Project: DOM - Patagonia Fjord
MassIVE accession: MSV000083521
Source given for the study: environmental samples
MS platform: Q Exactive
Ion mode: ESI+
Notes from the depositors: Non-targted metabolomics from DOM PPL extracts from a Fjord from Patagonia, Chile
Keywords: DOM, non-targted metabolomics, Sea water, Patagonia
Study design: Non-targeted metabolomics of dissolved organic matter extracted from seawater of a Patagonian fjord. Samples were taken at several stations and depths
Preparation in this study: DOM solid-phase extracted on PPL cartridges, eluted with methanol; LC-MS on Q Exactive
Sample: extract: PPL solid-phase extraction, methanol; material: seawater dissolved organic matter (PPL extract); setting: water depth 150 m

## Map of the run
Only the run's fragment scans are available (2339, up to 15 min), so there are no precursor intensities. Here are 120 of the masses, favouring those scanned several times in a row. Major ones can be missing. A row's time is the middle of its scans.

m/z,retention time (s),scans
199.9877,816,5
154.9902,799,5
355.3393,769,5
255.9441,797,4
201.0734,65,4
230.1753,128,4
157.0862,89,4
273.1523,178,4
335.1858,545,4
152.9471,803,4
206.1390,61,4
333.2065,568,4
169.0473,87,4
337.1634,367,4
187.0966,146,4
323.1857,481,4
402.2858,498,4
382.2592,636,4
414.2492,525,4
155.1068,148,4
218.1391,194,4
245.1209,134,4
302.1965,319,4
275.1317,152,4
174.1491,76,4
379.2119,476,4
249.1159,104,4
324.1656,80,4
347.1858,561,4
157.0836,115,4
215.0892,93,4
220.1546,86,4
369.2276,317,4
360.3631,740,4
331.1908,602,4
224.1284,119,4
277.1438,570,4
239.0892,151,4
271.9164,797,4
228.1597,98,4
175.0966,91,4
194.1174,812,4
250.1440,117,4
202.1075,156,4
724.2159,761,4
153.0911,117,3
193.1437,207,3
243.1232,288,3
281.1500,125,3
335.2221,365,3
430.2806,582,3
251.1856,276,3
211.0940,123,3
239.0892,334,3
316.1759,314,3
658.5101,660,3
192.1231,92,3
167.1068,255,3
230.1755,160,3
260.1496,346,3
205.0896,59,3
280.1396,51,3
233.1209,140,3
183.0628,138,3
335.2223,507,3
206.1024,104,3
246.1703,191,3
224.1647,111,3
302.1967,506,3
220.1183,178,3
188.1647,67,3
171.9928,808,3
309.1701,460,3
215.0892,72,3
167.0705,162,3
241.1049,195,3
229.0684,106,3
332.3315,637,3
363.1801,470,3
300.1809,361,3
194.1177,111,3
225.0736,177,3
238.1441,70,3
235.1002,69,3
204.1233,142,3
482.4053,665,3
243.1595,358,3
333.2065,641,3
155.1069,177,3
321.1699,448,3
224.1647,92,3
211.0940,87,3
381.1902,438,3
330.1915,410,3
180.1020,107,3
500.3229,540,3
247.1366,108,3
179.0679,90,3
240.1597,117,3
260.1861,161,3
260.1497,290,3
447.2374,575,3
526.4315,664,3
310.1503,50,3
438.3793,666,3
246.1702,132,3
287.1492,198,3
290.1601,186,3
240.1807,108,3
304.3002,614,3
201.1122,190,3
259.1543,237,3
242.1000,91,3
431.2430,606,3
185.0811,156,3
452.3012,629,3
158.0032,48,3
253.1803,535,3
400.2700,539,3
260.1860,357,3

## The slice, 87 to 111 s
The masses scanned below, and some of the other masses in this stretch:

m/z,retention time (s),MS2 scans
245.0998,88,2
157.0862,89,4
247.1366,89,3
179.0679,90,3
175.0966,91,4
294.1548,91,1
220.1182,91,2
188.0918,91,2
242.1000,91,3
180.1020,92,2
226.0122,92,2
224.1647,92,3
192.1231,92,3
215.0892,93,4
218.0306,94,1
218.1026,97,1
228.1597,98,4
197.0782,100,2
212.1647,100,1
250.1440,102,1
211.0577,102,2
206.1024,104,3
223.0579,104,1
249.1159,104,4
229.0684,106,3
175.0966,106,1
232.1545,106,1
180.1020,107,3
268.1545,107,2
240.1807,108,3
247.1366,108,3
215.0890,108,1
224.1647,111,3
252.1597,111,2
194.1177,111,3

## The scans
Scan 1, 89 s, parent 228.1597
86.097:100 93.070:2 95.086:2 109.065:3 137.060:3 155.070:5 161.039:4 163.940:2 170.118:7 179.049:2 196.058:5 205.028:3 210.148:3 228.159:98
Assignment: Likely formula C12H21NO3 ([M+H]+, ion C12H22NO3+). Confidence 0.73.
Annotated peaks:
86.097 C5H12N+
155.070 C8H11O3+ loss of C4H11N
170.118 C9H16NO2+ loss of C3H6O
228.159 C12H22NO3+ precursor

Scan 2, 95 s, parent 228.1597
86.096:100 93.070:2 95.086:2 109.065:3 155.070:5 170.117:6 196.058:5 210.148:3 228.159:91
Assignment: Likely formula C12H21NO3 ([M+H]+, ion C12H22NO3+). Confidence 0.73.
Annotated peaks:
86.096 C5H12N+
155.070 C8H11O3+ loss of C4H11N
170.117 C9H16NO2+ loss of C3H6O
228.159 C12H22NO3+ precursor

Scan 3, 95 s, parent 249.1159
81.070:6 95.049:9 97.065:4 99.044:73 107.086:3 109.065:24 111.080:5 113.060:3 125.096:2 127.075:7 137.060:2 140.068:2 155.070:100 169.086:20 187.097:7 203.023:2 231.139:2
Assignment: Ranked ion formulas (unconfirmed): C11H21O4S+, score 0.74. Top candidate: [M+H]+ of C11H20O4S. Assuming C11H21O4S+: fragment formulas: 187.097 C9H15O4+, 169.086 C9H13O3+, 155.070 C8H11O3+, 127.075 C7H11O2+, 111.080 C7H11O+, 109.065 C7H9O+, 99.044 C5H7O2+, 97.065 C6H9O+, 95.049 C6H7O+, 81.070 C6H9+.

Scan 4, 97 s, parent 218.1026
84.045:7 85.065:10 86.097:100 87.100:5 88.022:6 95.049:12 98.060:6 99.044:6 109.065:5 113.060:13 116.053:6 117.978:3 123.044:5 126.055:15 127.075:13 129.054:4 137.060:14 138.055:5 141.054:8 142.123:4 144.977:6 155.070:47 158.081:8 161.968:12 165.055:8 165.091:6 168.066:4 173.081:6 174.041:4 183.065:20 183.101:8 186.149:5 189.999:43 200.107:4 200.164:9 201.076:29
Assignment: Ion formula C9H16NO5+; adduct and structure open. Confidence 0.98.
Annotated peaks:
84.045 C4H6NO+
85.065 C5H9O+
86.097 C5H12N+
95.049 C6H7O+
98.060 C5H8NO+
99.044 C5H7O2+
109.065 C7H9O+
113.060 C6H9O2+
123.044 C7H7O2+
126.055 C6H8NO2+ loss of C3H8O3
127.075 C7H11O2+ loss of C2H5NO3
129.054 C6H9O3+ loss of C3H7NO2
137.060 C8H9O2+
138.055 C7H8NO2+
141.054 C7H9O3+ loss of C2H7NO2
155.070 C8H11O3+ loss of CH5NO2
158.081 C7H12NO3+ loss of C2H4O2
165.055 C9H9O3+ loss of 2 H2O + NH3
173.081 C8H13O4+ loss of CH3NO
183.065 C9H11O4+ loss of H2O + NH3
201.076 C9H13O5+ loss of NH3

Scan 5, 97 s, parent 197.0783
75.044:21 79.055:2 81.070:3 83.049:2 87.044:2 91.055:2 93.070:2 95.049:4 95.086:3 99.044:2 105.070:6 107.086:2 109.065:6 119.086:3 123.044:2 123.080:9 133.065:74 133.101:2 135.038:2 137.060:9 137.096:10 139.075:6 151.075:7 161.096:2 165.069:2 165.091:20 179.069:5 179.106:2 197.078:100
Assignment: Ion formula probably C8H14NaO4+. This ion alone may not settle the call.

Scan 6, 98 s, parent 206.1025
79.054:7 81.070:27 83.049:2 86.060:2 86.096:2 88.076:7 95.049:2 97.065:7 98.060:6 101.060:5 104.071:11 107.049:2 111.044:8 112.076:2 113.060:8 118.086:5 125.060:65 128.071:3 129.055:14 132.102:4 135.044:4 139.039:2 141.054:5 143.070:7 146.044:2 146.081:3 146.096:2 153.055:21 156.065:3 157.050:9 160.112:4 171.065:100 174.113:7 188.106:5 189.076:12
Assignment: Likely formula C8H12O5 ([M+NH4]+, ion C8H16NO5+). Confidence 0.95.
Annotated peaks:
79.054 C6H7+
81.070 C6H9+
97.065 C6H9O+
101.060 C5H9O2+
111.044 C6H7O2+
113.060 C6H9O2+ loss of C2H7NO3
129.055 C6H9O3+ loss of C2H7NO2
141.054 C7H9O3+
143.070 C7H11O3+ loss of CH5NO2
153.055 C8H9O3+ loss of 2 H2O + NH3
157.050 C7H9O4+
171.065 C8H11O4+ loss of H2O + NH3
189.076 C8H13O5+ loss of NH3

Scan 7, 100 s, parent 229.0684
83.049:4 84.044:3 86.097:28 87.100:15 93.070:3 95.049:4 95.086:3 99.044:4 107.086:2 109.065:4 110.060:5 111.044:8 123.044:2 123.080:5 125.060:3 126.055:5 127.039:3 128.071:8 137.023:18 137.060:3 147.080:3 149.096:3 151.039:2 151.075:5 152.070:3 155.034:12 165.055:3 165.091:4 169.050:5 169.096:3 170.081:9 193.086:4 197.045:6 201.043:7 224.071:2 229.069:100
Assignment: Fragments with one fitting formula: 155.034 C7H7O4+, 152.070 C8H10NO2+, 126.055 C6H8NO2+, 110.060 C6H8NO+, 99.044 C5H7O2+, 84.044 C4H6NO+, 83.049 C5H7O+.

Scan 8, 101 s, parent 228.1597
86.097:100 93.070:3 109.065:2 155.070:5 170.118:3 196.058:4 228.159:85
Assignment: Likely formula C12H21NO3 ([M+H]+, ion C12H22NO3+). Confidence 0.73.
Annotated peaks:
86.097 C5H12N+
155.070 C8H11O3+ loss of C4H11N
228.159 C12H22NO3+ precursor

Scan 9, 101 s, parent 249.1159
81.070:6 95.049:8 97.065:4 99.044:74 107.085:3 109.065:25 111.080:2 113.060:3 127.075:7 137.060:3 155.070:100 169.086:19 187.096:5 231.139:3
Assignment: Ranked ion formulas (unconfirmed): C11H21O4S+, score 0.84. Top candidate: [M+H]+ of C11H20O4S. Assuming C11H21O4S+: peaks explained: 187.096 C9H15O4+, 169.086 C9H13O3+, 155.070 C8H11O3+, 127.075 C7H11O2+, 109.065 C7H9O+, 99.044 C5H7O2+, 97.065 C6H9O+, 95.049 C6H7O+, 81.070 C6H9+.

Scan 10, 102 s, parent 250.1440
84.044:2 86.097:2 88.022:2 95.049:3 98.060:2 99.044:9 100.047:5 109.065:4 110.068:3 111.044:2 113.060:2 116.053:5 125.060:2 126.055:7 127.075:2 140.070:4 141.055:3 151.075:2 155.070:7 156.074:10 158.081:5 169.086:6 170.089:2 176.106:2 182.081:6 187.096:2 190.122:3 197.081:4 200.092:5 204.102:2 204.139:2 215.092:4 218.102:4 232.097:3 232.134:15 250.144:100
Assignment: Ion formula C14H20NO3+; adduct and structure open. Confidence 1.00.
Annotated peaks:
84.044 C4H6NO+
86.097 C5H12N+
95.049 C6H7O+
98.060 C5H8NO+
99.044 C5H7O2+
109.065 C7H9O+
111.044 C6H7O2+
113.060 C6H9O2+
126.055 C6H8NO2+
127.075 C7H11O2+
140.070 C7H10NO2+
141.055 C7H9O3+
151.075 C9H11O2+ loss of C5H9NO
155.070 C8H11O3+ loss of C6H9N
158.081 C7H12NO3+ loss of C7H8
169.086 C9H13O3+ loss of C5H7N
176.106 C11H14NO+ loss of C3H6O2
182.081 C9H12NO3+ loss of C5H8
190.122 C12H16NO+ loss of C2H4O2
204.102 C12H14NO2+ loss of C2H6O
204.139 C13H18NO+ loss of CH2O2
232.134 C14H18NO2+ loss of H2O
250.144 C14H20NO3+ precursor

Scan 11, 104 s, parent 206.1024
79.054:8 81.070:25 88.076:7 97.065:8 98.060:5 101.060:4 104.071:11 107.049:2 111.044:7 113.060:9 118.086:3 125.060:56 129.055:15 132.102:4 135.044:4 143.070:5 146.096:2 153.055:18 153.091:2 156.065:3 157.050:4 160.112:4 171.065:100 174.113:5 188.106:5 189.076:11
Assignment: Likely formula C8H12O5 ([M+NH4]+, ion C8H16NO5+). Confidence 0.96.
Annotated peaks:
79.054 C6H7+
81.070 C6H9+
97.065 C6H9O+
101.060 C5H9O2+
111.044 C6H7O2+
113.060 C6H9O2+ loss of C2H7NO3
129.055 C6H9O3+ loss of C2H7NO2
143.070 C7H11O3+ loss of CH5NO2
153.055 C8H9O3+ loss of 2 H2O + NH3
157.050 C7H9O4+
171.065 C8H11O4+ loss of H2O + NH3
189.076 C8H13O5+ loss of NH3

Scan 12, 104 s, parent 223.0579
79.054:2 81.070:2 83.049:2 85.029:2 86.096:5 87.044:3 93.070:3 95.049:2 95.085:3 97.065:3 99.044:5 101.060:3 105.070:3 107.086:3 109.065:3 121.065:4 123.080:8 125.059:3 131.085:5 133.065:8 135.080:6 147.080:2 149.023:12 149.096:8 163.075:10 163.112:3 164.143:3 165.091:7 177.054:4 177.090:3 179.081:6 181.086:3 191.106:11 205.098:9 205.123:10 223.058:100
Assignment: Fragments with one fitting formula: 109.065 C7H9O+, 105.070 C8H9+, 101.060 C5H9O2+, 99.044 C5H7O2+, 97.065 C6H9O+, 95.085 C7H11+, 95.049 C6H7O+, 93.070 C7H9+, 87.044 C4H7O2+, 85.029 C4H5O2+, 83.049 C5H7O+, 81.070 C6H9+, 79.054 C6H7+.

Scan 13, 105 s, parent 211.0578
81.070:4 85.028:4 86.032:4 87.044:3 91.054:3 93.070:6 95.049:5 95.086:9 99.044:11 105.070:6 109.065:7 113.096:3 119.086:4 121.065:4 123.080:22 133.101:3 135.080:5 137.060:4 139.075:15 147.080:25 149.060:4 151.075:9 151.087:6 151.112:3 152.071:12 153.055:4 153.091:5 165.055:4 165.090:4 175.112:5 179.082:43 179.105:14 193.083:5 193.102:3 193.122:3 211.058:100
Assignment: Comes out with scan 6, and together they fit one molecule, C8H12O5, as [M+NH4]+ there and [M+Na]+ here. So this ion is probably C8H12NaO5+.

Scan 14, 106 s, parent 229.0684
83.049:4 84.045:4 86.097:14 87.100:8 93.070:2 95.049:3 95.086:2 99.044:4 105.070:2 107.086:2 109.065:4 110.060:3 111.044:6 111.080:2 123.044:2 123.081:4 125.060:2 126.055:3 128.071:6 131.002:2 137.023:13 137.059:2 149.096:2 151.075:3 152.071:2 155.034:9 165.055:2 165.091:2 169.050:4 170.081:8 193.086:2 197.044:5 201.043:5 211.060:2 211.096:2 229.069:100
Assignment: Fragments with one fitting formula: 155.034 C7H7O4+, 126.055 C6H8NO2+, 110.060 C6H8NO+, 105.070 C8H9+, 99.044 C5H7O2+, 84.045 C4H6NO+, 83.049 C5H7O+.

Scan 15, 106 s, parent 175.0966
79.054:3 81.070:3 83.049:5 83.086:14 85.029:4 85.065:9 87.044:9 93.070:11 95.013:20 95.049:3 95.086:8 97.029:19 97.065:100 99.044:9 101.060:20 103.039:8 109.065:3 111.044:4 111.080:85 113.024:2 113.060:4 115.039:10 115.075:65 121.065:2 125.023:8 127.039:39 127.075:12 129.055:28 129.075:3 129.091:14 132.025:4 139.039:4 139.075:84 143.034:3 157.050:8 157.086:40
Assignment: Likely formula C8H14O4 ([M+H]+, ion C8H15O4+). Confidence 0.89.
Annotated peaks:
83.049 C5H7O+ loss of C3H8O3
83.086 C6H11+ loss of C2H4O4
85.065 C5H9O+ loss of C3H6O3
87.044 C4H7O2+ loss of C4H8O2
93.070 C7H9+
95.013 C5H3O2+
95.086 C7H11+ loss of CH4O4
97.029 C5H5O2+
97.065 C6H9O+ loss of C2H6O3
99.044 C5H7O2+ loss of C3H8O2
101.060 C5H9O2+ loss of C3H6O2
103.039 C4H7O3+ loss of C4H8O
111.044 C6H7O2+
111.080 C7H11O+ loss of CH2O2 + H2O
115.039 C5H7O3+ loss of C3H8O
115.075 C6H11O2+ loss of C2H4O2
127.039 C6H7O3+
127.075 C7H11O2+ loss of CH4O2
129.055 C6H9O3+ loss of C2H6O
129.091 C7H13O2+ loss of CH2O2
139.075 C8H11O2+ loss of 2 H2O
157.086 C8H13O3+ loss of H2O

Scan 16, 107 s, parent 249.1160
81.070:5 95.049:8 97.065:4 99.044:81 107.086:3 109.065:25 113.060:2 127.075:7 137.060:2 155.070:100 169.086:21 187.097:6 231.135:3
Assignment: Ranked ion formulas (unconfirmed): C11H21O4S+, score 0.77. Top candidate: [M+H]+ of C11H20O4S. Assuming C11H21O4S+: assigned product ions: 187.097 C9H15O4+, 169.086 C9H13O3+, 155.070 C8H11O3+, 127.075 C7H11O2+, 109.065 C7H9O+, 99.044 C5H7O2+, 95.049 C6H7O+, 81.070 C6H9+.

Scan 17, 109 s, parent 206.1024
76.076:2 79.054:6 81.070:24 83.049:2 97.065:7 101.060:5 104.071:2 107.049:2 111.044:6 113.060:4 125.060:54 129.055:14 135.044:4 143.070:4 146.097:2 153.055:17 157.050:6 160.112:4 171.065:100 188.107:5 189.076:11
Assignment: Likely formula C8H12O5 ([M+NH4]+, ion C8H16NO5+). Confidence 0.98.
Annotated peaks:
79.054 C6H7+
81.070 C6H9+
97.065 C6H9O+
101.060 C5H9O2+
111.044 C6H7O2+
113.060 C6H9O2+ loss of C2H7NO3
129.055 C6H9O3+ loss of C2H7NO2
153.055 C8H9O3+ loss of 2 H2O + NH3
157.050 C7H9O4+
171.065 C8H11O4+ loss of H2O + NH3
189.076 C8H13O5+ loss of NH3

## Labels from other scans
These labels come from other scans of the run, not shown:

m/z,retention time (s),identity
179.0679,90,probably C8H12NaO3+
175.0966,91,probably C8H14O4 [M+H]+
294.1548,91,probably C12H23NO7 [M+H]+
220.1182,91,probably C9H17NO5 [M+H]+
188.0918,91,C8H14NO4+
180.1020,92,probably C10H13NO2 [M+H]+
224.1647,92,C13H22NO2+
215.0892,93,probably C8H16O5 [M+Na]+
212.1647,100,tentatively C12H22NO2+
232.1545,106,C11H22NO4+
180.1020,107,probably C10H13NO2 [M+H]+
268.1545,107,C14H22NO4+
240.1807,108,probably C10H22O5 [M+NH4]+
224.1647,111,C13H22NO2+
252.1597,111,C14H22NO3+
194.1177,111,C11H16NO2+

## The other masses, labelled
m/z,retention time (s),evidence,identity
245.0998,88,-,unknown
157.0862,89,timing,probably [M+H-H2O]+ of the molecule that gives 175.0966 (C8H14O4)
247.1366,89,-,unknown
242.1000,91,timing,probably [M+Na]+ of the molecule that gives 220.1182 (C9H17NO5)
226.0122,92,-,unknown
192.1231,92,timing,probably [M+NH4]+ of the molecule that gives 175.0966 (C8H14O4)
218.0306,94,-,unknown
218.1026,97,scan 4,C9H16NO5+
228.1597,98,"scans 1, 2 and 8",probably C12H21NO3 [M+H]+
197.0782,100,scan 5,tentatively C8H14NaO4+
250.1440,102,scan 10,C14H20NO3+
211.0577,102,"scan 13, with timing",probably [M+Na]+ of the molecule that gives 206.1024 (C8H12O5)
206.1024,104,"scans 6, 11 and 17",probably C8H12O5 [M+NH4]+
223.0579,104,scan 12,unknown
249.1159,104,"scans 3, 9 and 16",unknown
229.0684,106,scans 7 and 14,unknown
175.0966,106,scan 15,probably C8H14O4 [M+H]+
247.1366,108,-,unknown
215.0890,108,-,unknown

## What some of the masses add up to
- At 91 s, 3 masses probably come from one molecule, C8H14O4: 175.0966 [M+H]+, 192.1231 [M+NH4]+ and 157.0862 [M+H-H2O]+.
- At 91 s, 2 masses probably come from one molecule, C9H17NO5: 220.1182 [M+H]+ and 242.1000 [M+Na]+.
- At 104 s, 2 masses probably come from one molecule, C8H12O5: 206.1024 [M+NH4]+ and 211.0577 [M+Na]+.